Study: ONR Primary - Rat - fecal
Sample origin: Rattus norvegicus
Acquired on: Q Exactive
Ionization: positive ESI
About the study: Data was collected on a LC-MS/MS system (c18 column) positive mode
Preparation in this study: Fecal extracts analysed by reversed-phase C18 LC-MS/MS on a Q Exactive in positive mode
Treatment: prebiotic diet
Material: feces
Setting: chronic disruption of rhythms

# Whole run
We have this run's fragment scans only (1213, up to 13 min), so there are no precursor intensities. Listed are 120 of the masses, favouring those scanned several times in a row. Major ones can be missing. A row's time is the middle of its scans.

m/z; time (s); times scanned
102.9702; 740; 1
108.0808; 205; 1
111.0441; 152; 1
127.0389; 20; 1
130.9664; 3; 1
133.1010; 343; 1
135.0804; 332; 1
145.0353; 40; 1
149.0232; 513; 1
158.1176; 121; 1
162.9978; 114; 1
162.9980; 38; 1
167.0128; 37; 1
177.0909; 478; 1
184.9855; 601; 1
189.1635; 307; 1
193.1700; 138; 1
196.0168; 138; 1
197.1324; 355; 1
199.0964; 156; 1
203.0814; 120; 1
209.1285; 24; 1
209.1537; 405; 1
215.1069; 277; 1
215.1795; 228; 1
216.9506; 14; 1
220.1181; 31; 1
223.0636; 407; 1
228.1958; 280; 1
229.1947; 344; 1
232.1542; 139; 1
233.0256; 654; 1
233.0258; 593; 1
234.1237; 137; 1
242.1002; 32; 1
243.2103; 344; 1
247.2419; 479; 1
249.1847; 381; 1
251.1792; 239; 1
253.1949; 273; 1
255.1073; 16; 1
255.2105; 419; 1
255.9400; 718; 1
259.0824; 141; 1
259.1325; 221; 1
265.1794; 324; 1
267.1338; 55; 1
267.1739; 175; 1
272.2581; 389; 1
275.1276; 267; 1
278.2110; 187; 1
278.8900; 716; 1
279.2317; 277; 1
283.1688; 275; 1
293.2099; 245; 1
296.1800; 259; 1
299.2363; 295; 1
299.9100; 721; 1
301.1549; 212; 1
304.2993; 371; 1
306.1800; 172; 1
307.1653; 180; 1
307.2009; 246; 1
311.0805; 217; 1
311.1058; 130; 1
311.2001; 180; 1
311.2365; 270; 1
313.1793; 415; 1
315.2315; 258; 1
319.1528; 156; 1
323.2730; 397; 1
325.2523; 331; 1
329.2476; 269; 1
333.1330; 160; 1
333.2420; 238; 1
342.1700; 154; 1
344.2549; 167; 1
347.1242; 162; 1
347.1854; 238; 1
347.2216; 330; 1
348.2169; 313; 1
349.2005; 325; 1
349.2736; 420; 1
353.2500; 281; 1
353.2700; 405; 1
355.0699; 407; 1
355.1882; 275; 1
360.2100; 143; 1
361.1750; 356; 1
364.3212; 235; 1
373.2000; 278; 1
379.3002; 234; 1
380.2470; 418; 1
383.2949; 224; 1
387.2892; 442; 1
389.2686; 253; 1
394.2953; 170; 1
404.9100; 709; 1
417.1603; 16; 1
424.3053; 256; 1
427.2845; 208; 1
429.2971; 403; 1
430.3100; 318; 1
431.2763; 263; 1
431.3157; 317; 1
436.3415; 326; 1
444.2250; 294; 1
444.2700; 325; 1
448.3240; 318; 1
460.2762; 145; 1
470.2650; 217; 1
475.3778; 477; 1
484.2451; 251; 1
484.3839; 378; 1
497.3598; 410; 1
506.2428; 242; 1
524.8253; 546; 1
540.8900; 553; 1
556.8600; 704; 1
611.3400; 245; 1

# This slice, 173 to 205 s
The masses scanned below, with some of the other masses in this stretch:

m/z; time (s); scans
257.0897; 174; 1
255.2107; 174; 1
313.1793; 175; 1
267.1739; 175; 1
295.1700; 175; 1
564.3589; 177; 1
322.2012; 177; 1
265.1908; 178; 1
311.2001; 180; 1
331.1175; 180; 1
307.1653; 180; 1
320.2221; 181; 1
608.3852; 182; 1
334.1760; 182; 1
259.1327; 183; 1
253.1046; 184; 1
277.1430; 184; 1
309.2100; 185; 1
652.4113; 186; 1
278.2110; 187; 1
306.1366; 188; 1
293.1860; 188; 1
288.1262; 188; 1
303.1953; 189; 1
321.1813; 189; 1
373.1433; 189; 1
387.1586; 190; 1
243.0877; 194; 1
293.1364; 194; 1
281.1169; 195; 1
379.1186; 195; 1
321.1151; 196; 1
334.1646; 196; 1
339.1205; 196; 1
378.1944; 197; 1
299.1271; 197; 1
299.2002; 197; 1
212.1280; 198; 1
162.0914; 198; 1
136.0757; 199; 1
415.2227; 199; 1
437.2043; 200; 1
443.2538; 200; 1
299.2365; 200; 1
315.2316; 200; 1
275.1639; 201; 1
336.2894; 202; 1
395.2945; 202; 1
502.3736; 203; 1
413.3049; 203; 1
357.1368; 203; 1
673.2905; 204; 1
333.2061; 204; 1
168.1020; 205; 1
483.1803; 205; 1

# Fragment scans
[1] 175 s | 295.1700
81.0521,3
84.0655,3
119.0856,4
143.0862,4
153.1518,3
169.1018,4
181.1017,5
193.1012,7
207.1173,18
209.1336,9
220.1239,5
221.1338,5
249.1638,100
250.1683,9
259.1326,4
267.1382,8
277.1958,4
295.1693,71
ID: The ion is C20H23O2+. (p = 1.00).
Fragment ions: 119.0856 C9H11+ loss of C11H12O2 | 181.1017 C14H13+ loss of C6H10O2 | 193.1012 C15H13+ loss of C5H10O2 | 207.1173 C16H15+ loss of C4H8O2 | 209.1336 C16H17+ loss of C4H6O2 | 249.1638 C19H21+ loss of CH2O2 | 267.1382 C18H19O2+ loss of C2H4 | 295.1693 precursor

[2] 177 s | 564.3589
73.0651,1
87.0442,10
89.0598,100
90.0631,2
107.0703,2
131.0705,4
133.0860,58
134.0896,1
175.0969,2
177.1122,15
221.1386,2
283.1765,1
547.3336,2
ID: Neutral formula C24H50O13 ([M+NH4]+); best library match dodecaethylene glycol, SMILES OCCOCCOCCOCCOCCOCCOCCOCCOCCOCCOCCOCCO.
Fragment ions: 73.0651 C4H9O+ | 87.0442 C4H7O2+ | 89.0598 C4H9O2+ | 131.0705 C6H11O3+ | 133.0860 C6H13O3+ | 175.0969 C8H15O4+ | 177.1122 C8H17O4+ | 221.1386 C10H21O5+ | 547.3336 C24H51O13+ loss of NH3

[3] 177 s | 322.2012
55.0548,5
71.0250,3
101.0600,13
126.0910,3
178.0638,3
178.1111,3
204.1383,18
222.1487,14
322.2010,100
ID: The ion is C18H28NO4+. (p = 1.00).
Fragment ions: 55.0548 C4H7+ | 101.0600 C5H9O2+ | 126.0910 C7H12NO+ loss of C11H16O3 | 204.1383 C13H18NO+ loss of C5H10O3 | 222.1487 C13H20NO2+ loss of C5H8O2 | 322.2010 precursor

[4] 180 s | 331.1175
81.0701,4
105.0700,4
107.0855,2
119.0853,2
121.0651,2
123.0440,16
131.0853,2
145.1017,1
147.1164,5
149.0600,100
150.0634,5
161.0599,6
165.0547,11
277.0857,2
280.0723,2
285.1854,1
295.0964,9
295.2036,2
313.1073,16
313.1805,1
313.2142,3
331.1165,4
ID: C18H19O6+; most likely C18H18O6 as [M+H]+. No structure assigned. (p = 0.98). Likely class: Furanoid lignans.
Fragment ions: 81.0701 C6H9+ | 123.0440 C7H7O2+ | 147.1164 C11H15+ loss of C7H4O6 | 149.0600 C9H9O2+ loss of C9H10O4 | 161.0599 C10H9O2+ loss of C8H10O4 | 165.0547 C9H9O3+ loss of C9H10O3 | 295.0964 C18H15O4+ loss of 2 H2O | 313.1073 C18H17O5+ loss of H2O | 331.1165 precursor
Structure candidates for C18H18O6 [M+H]+, most likely first: 3,4-bis[(3,4-dihydroxyphenyl)methyl]oxolan-2-one, O=C1OCC(Cc2ccc(O)c(O)c2)C1Cc1ccc(O)c(O)c1: 0.13 | O=C1OCC(Cc2cc(O)cc(O)c2)C1Cc1cc(O)cc(O)c1 (in silico): 0.06 | not listed: 0.81

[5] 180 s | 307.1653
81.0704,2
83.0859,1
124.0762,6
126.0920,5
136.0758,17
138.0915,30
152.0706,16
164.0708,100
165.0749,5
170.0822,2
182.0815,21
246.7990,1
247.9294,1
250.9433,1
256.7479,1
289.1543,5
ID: The ion is C16H23N2O4+. (p = 0.99).
Fragment ions: 124.0762 C7H10NO+ loss of C9H13NO3 | 126.0920 C7H12NO+ loss of C9H11NO3 | 136.0758 C8H10NO+ loss of C8H13NO3 | 138.0915 C8H12NO+ loss of C8H11NO3 | 152.0706 C8H10NO2+ loss of C8H13NO2 | 164.0708 C9H10NO2+ loss of C7H13NO2 | 182.0815 C9H12NO3+ loss of C7H11NO | 289.1543 C16H21N2O3+ loss of H2O

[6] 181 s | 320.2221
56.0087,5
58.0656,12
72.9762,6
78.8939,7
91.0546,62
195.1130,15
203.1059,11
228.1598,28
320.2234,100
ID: The ion is C19H30NO3+. (p = 0.99).
Fragment ions: 58.0656 C3H8N+ | 91.0546 C7H7+ | 203.1059 C13H15O2+ loss of C6H15NO | 228.1598 C12H22NO3+ loss of C7H8 | 320.2234 precursor

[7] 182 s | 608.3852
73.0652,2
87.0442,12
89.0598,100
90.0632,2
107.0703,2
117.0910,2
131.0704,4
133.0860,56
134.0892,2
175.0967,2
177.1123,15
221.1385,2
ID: Tentative: HO-PEG13-OH (C26H54O14, [M+NH4]+), OCCOCCOCCOCCOCCOCCOCCOCCOCCOCCOCCOCCOCCO, or a close isomer.
Fragment ions: 73.0652 C4H9O+ | 87.0442 C4H7O2+ | 89.0598 C4H9O2+ | 117.0910 C6H13O2+ | 133.0860 C6H13O3+ | 177.1123 C8H17O4+ | 221.1385 C10H21O5+

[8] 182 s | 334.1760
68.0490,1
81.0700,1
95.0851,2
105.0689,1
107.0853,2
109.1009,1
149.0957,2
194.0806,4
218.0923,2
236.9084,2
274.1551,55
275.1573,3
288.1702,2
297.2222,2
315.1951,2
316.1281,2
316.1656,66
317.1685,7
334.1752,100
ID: C17H24N3O4+; most likely C17H23N3O4 as [M+H]+. No structure assigned. (p = 0.90).
Fragment ions: 194.0806 C10H12NO3+ loss of C7H12N2O | 274.1551 C15H20N3O2+ loss of C2H4O2 | 316.1656 C17H22N3O3+ loss of H2O | 334.1752 precursor

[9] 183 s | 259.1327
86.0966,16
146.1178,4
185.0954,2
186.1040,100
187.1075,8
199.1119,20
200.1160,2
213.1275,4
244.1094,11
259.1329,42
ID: Level 4: C16H19O3+.
Fragment ions: 186.1040 C13H14O+• | 199.1119 C14H15O+ loss of C2H4O2 | 213.1275 C15H17O+ loss of CH2O2 | 244.1094 C15H16O3+• | 259.1329 precursor

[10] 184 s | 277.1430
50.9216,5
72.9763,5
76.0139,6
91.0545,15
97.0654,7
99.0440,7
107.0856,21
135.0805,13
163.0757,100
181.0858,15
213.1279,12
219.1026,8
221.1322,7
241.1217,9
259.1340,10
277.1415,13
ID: The ion is C16H21O4+. (p = 1.00).
Fragment ions: 91.0545 C7H7+ loss of C9H14O4 | 97.0654 C6H9O+ loss of C10H12O3 | 99.0440 C5H7O2+ loss of C11H14O2 | 107.0856 C8H11+ loss of C8H10O4 | 135.0805 C9H11O+ loss of C7H10O3 | 163.0757 C10H11O2+ loss of C6H10O2 | 181.0858 C10H13O3+ loss of C6H8O | 213.1279 C15H17O+ loss of CH2O2 + H2O | 219.1026 C13H15O3+ loss of C3H6O | 241.1217 C16H17O2+ loss of 2 H2O | 259.1340 C16H19O3+ loss of H2O | 277.1415 precursor
Structure candidates for C16H20O4 [M+H]+, most likely first: CC1=C(C)C(=O)C(CCC2(C)CCC(=O)O2)=C(C)C1=O: 0.15 | CC(=CCC1=C(C)C(=O)C(C)=C(C)C1=O)CCC(=O)O: 0.09 | not listed: 0.76

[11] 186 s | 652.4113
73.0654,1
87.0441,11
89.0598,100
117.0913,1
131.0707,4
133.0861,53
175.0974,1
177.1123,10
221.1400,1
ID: Formula C28H58O15, ion [M+NH4]+. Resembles HO-PEG14-OH (O(CCO)CCOCCOCCOCCOCCOCCOCCOCCOCCOCCOCCOCCOCCO) but not peak for peak; possibly an isomer.
Fragment ions: 73.0654 C4H9O+ | 87.0441 C4H7O2+ | 89.0598 C4H9O2+ | 117.0913 C6H13O2+ | 131.0707 C6H11O3+ | 133.0861 C6H13O3+ | 175.0974 C8H15O4+ | 177.1123 C8H17O4+

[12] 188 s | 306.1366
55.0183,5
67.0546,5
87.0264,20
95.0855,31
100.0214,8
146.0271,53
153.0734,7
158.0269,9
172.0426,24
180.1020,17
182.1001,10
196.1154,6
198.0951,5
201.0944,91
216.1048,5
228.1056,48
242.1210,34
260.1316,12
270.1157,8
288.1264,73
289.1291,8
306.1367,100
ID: C13H24NO5S+; most likely C13H23NO5S as [M+H]+. No structure assigned. (p = 0.98). Likely class: Carboxylic acids and derivatives.
Fragment ions: 55.0183 C3H3O+ | 67.0546 C5H7+ | 87.0264 C4H7S+ | 95.0855 C7H11+ | 100.0214 C4H6NS+ | 146.0271 C5H8NO2S+ loss of C8H16O3 | 153.0734 C9H13S+ loss of C4H11NO5 | 158.0269 C6H8NO2S+ loss of C7H16O3 | 172.0426 C7H10NO2S+ loss of C6H14O3 | 180.1020 C10H14NO2+ | 182.1001 C10H16NS+ loss of C3H8O5 | 196.1154 C11H18NS+ loss of C2H6O5 | 198.0951 C10H16NOS+ loss of C3H8O4 | 201.0944 C10H17O2S+ loss of C3H7NO3 | 216.1048 C10H18NO2S+ loss of C3H6O3 | 228.1056 C11H18NO2S+ loss of C2H6O3 | 242.1210 C12H20NO2S+ loss of CH2O2 + H2O | 260.1316 C12H22NO3S+ loss of CH2O2 | 270.1157 C13H20NO3S+ loss of 2 H2O | 288.1264 C13H22NO4S+ loss of H2O | 306.1367 precursor

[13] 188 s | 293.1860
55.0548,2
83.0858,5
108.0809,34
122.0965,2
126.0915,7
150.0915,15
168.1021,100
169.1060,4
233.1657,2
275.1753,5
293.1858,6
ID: The ion is C16H25N2O3+. (p = 0.98).
Fragment ions: 83.0858 C6H11+ | 108.0809 C7H10N+ loss of C9H15NO3 | 126.0915 C7H12NO+ loss of C9H13NO2 | 150.0915 C9H12NO+ loss of C7H13NO2 | 168.1021 C9H14NO2+ loss of C7H11NO | 275.1753 C16H23N2O2+ loss of H2O | 293.1858 precursor

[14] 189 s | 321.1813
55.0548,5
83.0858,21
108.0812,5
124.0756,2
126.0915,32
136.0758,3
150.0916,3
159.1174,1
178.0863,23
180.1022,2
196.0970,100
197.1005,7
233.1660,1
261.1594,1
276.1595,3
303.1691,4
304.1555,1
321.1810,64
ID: Best ion formula, uncertain: C17H25N2O4+. (p = 0.81).
Fragment ions: 55.0548 C4H7+ | 83.0858 C6H11+ | 108.0812 C7H10N+ | 126.0915 C7H12NO+ loss of C10H13NO3 | 178.0863 C10H12NO2+ loss of C7H13NO2 | 196.0970 C10H14NO3+ loss of C7H11NO | 321.1810 precursor

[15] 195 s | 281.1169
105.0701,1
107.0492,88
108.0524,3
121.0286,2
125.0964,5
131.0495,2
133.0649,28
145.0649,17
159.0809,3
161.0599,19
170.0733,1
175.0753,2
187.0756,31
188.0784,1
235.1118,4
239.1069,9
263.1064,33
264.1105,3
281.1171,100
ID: The ion is C18H17O3+. (p = 1.00).
Fragment ions: 107.0492 C7H7O+ loss of C11H10O2 | 133.0649 C9H9O+ loss of C9H8O2 | 145.0649 C10H9O+ loss of C8H8O2 | 161.0599 C10H9O2+ loss of C8H8O | 187.0756 C12H11O2+ loss of C6H6O | 235.1118 C17H15O+ loss of CH2O2 | 239.1069 C16H15O2+ loss of C2H2O | 263.1064 C18H15O2+ loss of H2O | 281.1171 precursor

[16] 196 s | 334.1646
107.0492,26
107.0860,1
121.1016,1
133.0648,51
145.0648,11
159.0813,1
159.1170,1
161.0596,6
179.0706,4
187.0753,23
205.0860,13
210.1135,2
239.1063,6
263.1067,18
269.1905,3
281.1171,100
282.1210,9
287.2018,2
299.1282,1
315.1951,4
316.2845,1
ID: C18H24NO5+; most likely C18H20O5 as [M+NH4]+. No structure assigned. (p = 0.98).
Fragment ions: 107.0492 C7H7O+ | 133.0648 C9H9O+ | 145.0648 C10H9O+ loss of C8H15NO4 | 161.0596 C10H9O2+ loss of C8H15NO3 | 187.0753 C12H11O2+ loss of C6H13NO3 | 205.0860 C12H13O3+ loss of C6H11NO2 | 239.1063 C16H15O2+ | 263.1067 C18H15O2+ | 281.1171 C18H17O3+ loss of 2 H2O + NH3

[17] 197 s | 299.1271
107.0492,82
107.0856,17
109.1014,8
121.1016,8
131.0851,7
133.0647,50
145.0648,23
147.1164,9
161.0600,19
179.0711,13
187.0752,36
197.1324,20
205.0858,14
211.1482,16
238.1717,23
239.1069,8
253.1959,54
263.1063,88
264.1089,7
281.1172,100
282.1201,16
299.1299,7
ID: C18H18O4, [M+H]+: Enterolactone or an isomer (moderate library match). O=C1OCC(Cc2cccc(O)c2)C1Cc1cccc(O)c1. Belongs to Lignans, neolignans and related compounds / Furanoid lignans.
Fragment ions: 107.0492 C7H7O+ loss of C11H12O3 | 133.0647 C9H9O+ loss of C9H10O3 | 145.0648 C10H9O+ loss of C8H10O3 | 161.0600 C10H9O2+ loss of C8H10O2 | 179.0711 C10H11O3+ loss of C8H8O | 187.0752 C12H11O2+ loss of C6H8O2 | 205.0858 C12H13O3+ loss of C6H6O | 239.1069 C16H15O2+ loss of C2H4O2 | 263.1063 C18H15O2+ loss of 2 H2O | 281.1172 C18H17O3+ loss of H2O | 299.1299 precursor

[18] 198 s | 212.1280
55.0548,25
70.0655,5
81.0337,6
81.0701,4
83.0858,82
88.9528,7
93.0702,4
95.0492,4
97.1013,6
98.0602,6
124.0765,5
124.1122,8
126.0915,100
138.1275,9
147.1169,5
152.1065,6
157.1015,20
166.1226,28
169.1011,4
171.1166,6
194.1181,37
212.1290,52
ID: The ion is C11H18NO3+. (p = 1.00).
Fragment ions: 55.0548 C4H7+ loss of C7H11NO3 | 70.0655 C4H8N+ loss of C7H10O3 | 81.0337 C5H5O+ loss of C6H13NO2 | 81.0701 C6H9+ loss of C5H9NO3 | 83.0858 C6H11+ loss of C5H7NO3 | 93.0702 C7H9+ loss of C4H9NO3 | 97.1013 C7H13+ loss of C4H5NO3 | 98.0602 C5H8NO+ loss of C6H10O2 | 124.0765 C7H10NO+ loss of C4H8O2 | 124.1122 C8H14N+ loss of C3H4O3 | 126.0915 C7H12NO+ loss of C4H6O2 | 138.1275 C9H16N+ loss of C2H2O3 | 152.1065 C9H14NO+ loss of C2H4O2 | 166.1226 C10H16NO+ loss of CH2O2 | 194.1181 C11H16NO2+ loss of H2O | 212.1290 precursor

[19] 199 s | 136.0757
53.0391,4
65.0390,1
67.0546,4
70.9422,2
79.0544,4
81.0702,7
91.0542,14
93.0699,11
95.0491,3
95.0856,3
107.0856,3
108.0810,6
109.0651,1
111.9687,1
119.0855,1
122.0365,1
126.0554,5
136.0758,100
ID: The ion is C8H10NO+. (p = 1.00).
Fragment ions: 53.0391 C4H5+ loss of C4H5NO | 65.0390 C5H5+ loss of C3H5NO | 67.0546 C5H7+ loss of C3H3NO | 79.0544 C6H7+ loss of C2H3NO | 81.0702 C6H9+ loss of C2HNO | 91.0542 C7H7+ loss of CH3NO | 93.0699 C7H9+ loss of HNCO | 95.0491 C6H7O+ loss of C2H3N | 108.0810 C7H10N+ loss of CO | 109.0651 C7H9O+ loss of HCN | 136.0758 precursor

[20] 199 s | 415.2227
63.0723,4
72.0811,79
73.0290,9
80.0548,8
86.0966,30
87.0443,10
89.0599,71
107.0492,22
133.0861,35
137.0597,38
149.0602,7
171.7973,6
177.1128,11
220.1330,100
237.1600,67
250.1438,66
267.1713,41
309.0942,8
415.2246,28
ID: C23H31N2O5+; most likely C23H30N2O5 as [M+H]+. No structure assigned. (p = 0.95). Likely class: Phenols.
Fragment ions: 72.0811 C4H10N+ | 73.0290 C3H5O2+ | 86.0966 C5H12N+ | 87.0443 C4H7O2+ | 107.0492 C7H7O+ | 137.0597 C8H9O2+ | 149.0602 C9H9O2+ | 220.1330 C13H18NO2+ loss of C10H13NO3 | 237.1600 C13H21N2O2+ loss of C10H10O3 | 250.1438 C14H20NO3+ loss of C9H11NO2 | 267.1713 C14H23N2O3+ loss of C9H8O2 | 415.2246 precursor
Structure candidates for C23H30N2O5 [M+H]+, most likely first: COc1cc(CCC(=O)NCCCCNC(=O)CCc2ccc(O)cc2)ccc1O (in silico): 0.21 | not listed: 0.79

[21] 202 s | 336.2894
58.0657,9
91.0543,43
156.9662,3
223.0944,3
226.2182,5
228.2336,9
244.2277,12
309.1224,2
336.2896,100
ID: C21H38NO2+; most likely C21H38NO2 as [M]+. No structure assigned. (p = 0.93). Likely class: Benzene and substituted derivatives.
Fragment ions: 58.0657 C3H8N+ | 91.0543 C7H7+ | 244.2277 C14H30NO2+ loss of C7H8 | 336.2896 precursor
Structure candidates for C21H38NO2 [M]+, most likely first: C[N+](C)(CCCCCCCCCCC(O)CO)Cc1ccccc1 (in silico): 0.18 | not listed: 0.82

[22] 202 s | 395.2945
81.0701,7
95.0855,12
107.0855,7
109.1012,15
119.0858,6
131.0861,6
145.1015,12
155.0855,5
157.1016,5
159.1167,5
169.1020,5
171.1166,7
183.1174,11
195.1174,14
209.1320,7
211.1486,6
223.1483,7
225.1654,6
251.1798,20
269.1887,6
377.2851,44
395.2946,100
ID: The ion is C27H39O2+. (p = 0.99). Likely class: Steroids and steroid derivatives.
Fragment ions: 81.0701 C6H9+ | 95.0855 C7H11+ | 107.0855 C8H11+ | 109.1012 C8H13+ | 119.0858 C9H11+ | 131.0861 C10H11+ | 145.1015 C11H13+ | 155.0855 C12H11+ | 157.1016 C12H13+ | 159.1167 C12H15+ | 169.1020 C13H13+ | 171.1166 C13H15+ | 183.1174 C14H15+ | 195.1174 C15H15+ | 209.1320 C16H17+ loss of C11H22O2 | 211.1486 C16H19+ loss of C11H20O2 | 223.1483 C17H19+ loss of C10H20O2 | 251.1798 C19H23+ loss of C8H16O2 | 377.2851 C27H37O+ loss of H2O | 395.2946 precursor

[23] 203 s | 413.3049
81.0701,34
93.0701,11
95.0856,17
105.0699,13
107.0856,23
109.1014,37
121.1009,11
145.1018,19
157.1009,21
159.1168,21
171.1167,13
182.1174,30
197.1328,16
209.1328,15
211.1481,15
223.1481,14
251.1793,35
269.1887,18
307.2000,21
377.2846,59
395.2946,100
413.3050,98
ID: The ion is C27H41O3+. (p = 1.00). Likely class: Steroids and steroid derivatives.
Fragment ions: 81.0701 C6H9+ | 93.0701 C7H9+ | 95.0856 C7H11+ | 105.0699 C8H9+ | 107.0856 C8H11+ | 109.1014 C8H13+ | 121.1009 C9H13+ | 145.1018 C11H13+ | 157.1009 C12H13+ | 159.1168 C12H15+ | 171.1167 C13H15+ | 197.1328 C15H17+ | 209.1328 C16H17+ | 211.1481 C16H19+ | 223.1481 C17H19+ loss of C10H22O3 | 251.1793 C19H23+ loss of C8H18O3 | 377.2846 C27H37O+ loss of 2 H2O | 395.2946 C27H39O2+ loss of H2O | 413.3050 precursor

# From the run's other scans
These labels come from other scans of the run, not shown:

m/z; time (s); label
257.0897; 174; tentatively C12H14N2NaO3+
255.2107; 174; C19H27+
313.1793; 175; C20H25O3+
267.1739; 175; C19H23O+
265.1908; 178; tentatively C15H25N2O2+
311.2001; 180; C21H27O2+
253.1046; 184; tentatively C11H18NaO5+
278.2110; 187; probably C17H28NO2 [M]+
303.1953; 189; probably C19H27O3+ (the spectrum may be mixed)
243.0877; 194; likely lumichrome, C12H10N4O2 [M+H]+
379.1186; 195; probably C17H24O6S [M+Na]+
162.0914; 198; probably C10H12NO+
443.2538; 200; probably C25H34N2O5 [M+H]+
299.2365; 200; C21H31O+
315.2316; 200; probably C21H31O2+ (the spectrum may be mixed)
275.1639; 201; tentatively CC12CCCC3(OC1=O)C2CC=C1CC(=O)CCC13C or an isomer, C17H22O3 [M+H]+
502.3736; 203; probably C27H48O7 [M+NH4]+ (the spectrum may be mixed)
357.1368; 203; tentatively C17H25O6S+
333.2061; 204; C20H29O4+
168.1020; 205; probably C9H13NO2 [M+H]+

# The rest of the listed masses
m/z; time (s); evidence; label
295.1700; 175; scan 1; C20H23O2+
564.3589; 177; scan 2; putatively dodecaethylene glycol, C24H50O13 [M+NH4]+, usually a lab contaminant
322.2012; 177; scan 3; C18H28NO4+
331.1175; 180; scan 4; probably C18H18O6 [M+H]+
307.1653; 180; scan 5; C16H23N2O4+
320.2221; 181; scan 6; C19H30NO3+
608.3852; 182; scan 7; tentatively HO-PEG13-OH or an isomer, C26H54O14 [M+NH4]+, usually a lab contaminant
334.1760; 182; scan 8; probably C17H23N3O4 [M+H]+
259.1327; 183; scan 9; C16H19O3+
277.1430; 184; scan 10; C16H21O4+
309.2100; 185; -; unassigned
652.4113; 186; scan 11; tentatively HO-PEG14-OH or an isomer, C28H58O15 [M+NH4]+, usually a lab contaminant
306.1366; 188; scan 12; probably C13H23NO5S [M+H]+
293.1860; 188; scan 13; C16H25N2O3+
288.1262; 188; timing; probably [M+H-H2O]+ of the molecule that gives 306.1366 (C13H23NO5S)
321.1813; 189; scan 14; tentatively C17H25N2O4+
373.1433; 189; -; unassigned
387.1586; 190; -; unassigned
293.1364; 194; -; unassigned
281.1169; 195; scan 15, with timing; probably [M+H-H2O]+ of the molecule that gives 299.1271 (tentatively Enterolactone or an isomer)
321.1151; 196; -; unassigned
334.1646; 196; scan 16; probably C18H20O5 [M+NH4]+
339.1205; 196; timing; probably [M+Na]+ of the molecule that gives 334.1646 (C18H20O5)
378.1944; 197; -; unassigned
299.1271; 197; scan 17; tentatively Enterolactone or an isomer, C18H18O4 [M+H]+
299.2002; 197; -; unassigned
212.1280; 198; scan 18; C11H18NO3+
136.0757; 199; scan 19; C8H10NO+
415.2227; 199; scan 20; probably C23H30N2O5 [M+H]+
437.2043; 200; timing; probably [M+Na]+ of the molecule that gives 415.2227 (C23H30N2O5)
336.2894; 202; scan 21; probably C21H38NO2 [M]+
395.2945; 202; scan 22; C27H39O2+
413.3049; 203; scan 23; C27H41O3+
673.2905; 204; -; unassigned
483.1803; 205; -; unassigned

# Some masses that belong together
- At 188 s, 2 masses probably come from one molecule, C13H23NO5S: 306.1366 [M+H]+ and 288.1262 [M+H-H2O]+.
- At 196 s, 2 masses probably come from one molecule, C18H20O5: 334.1646 [M+NH4]+ and 339.1205 [M+Na]+.
- At 197 s, 2 masses probably come from one molecule, tentatively Enterolactone or an isomer (C18H18O4): 299.1271 [M+H]+ and 281.1169 [M+H-H2O]+.
- At 199 s, 2 masses probably come from one molecule, C23H30N2O5: 415.2227 [M+H]+ and 437.2043 [M+Na]+.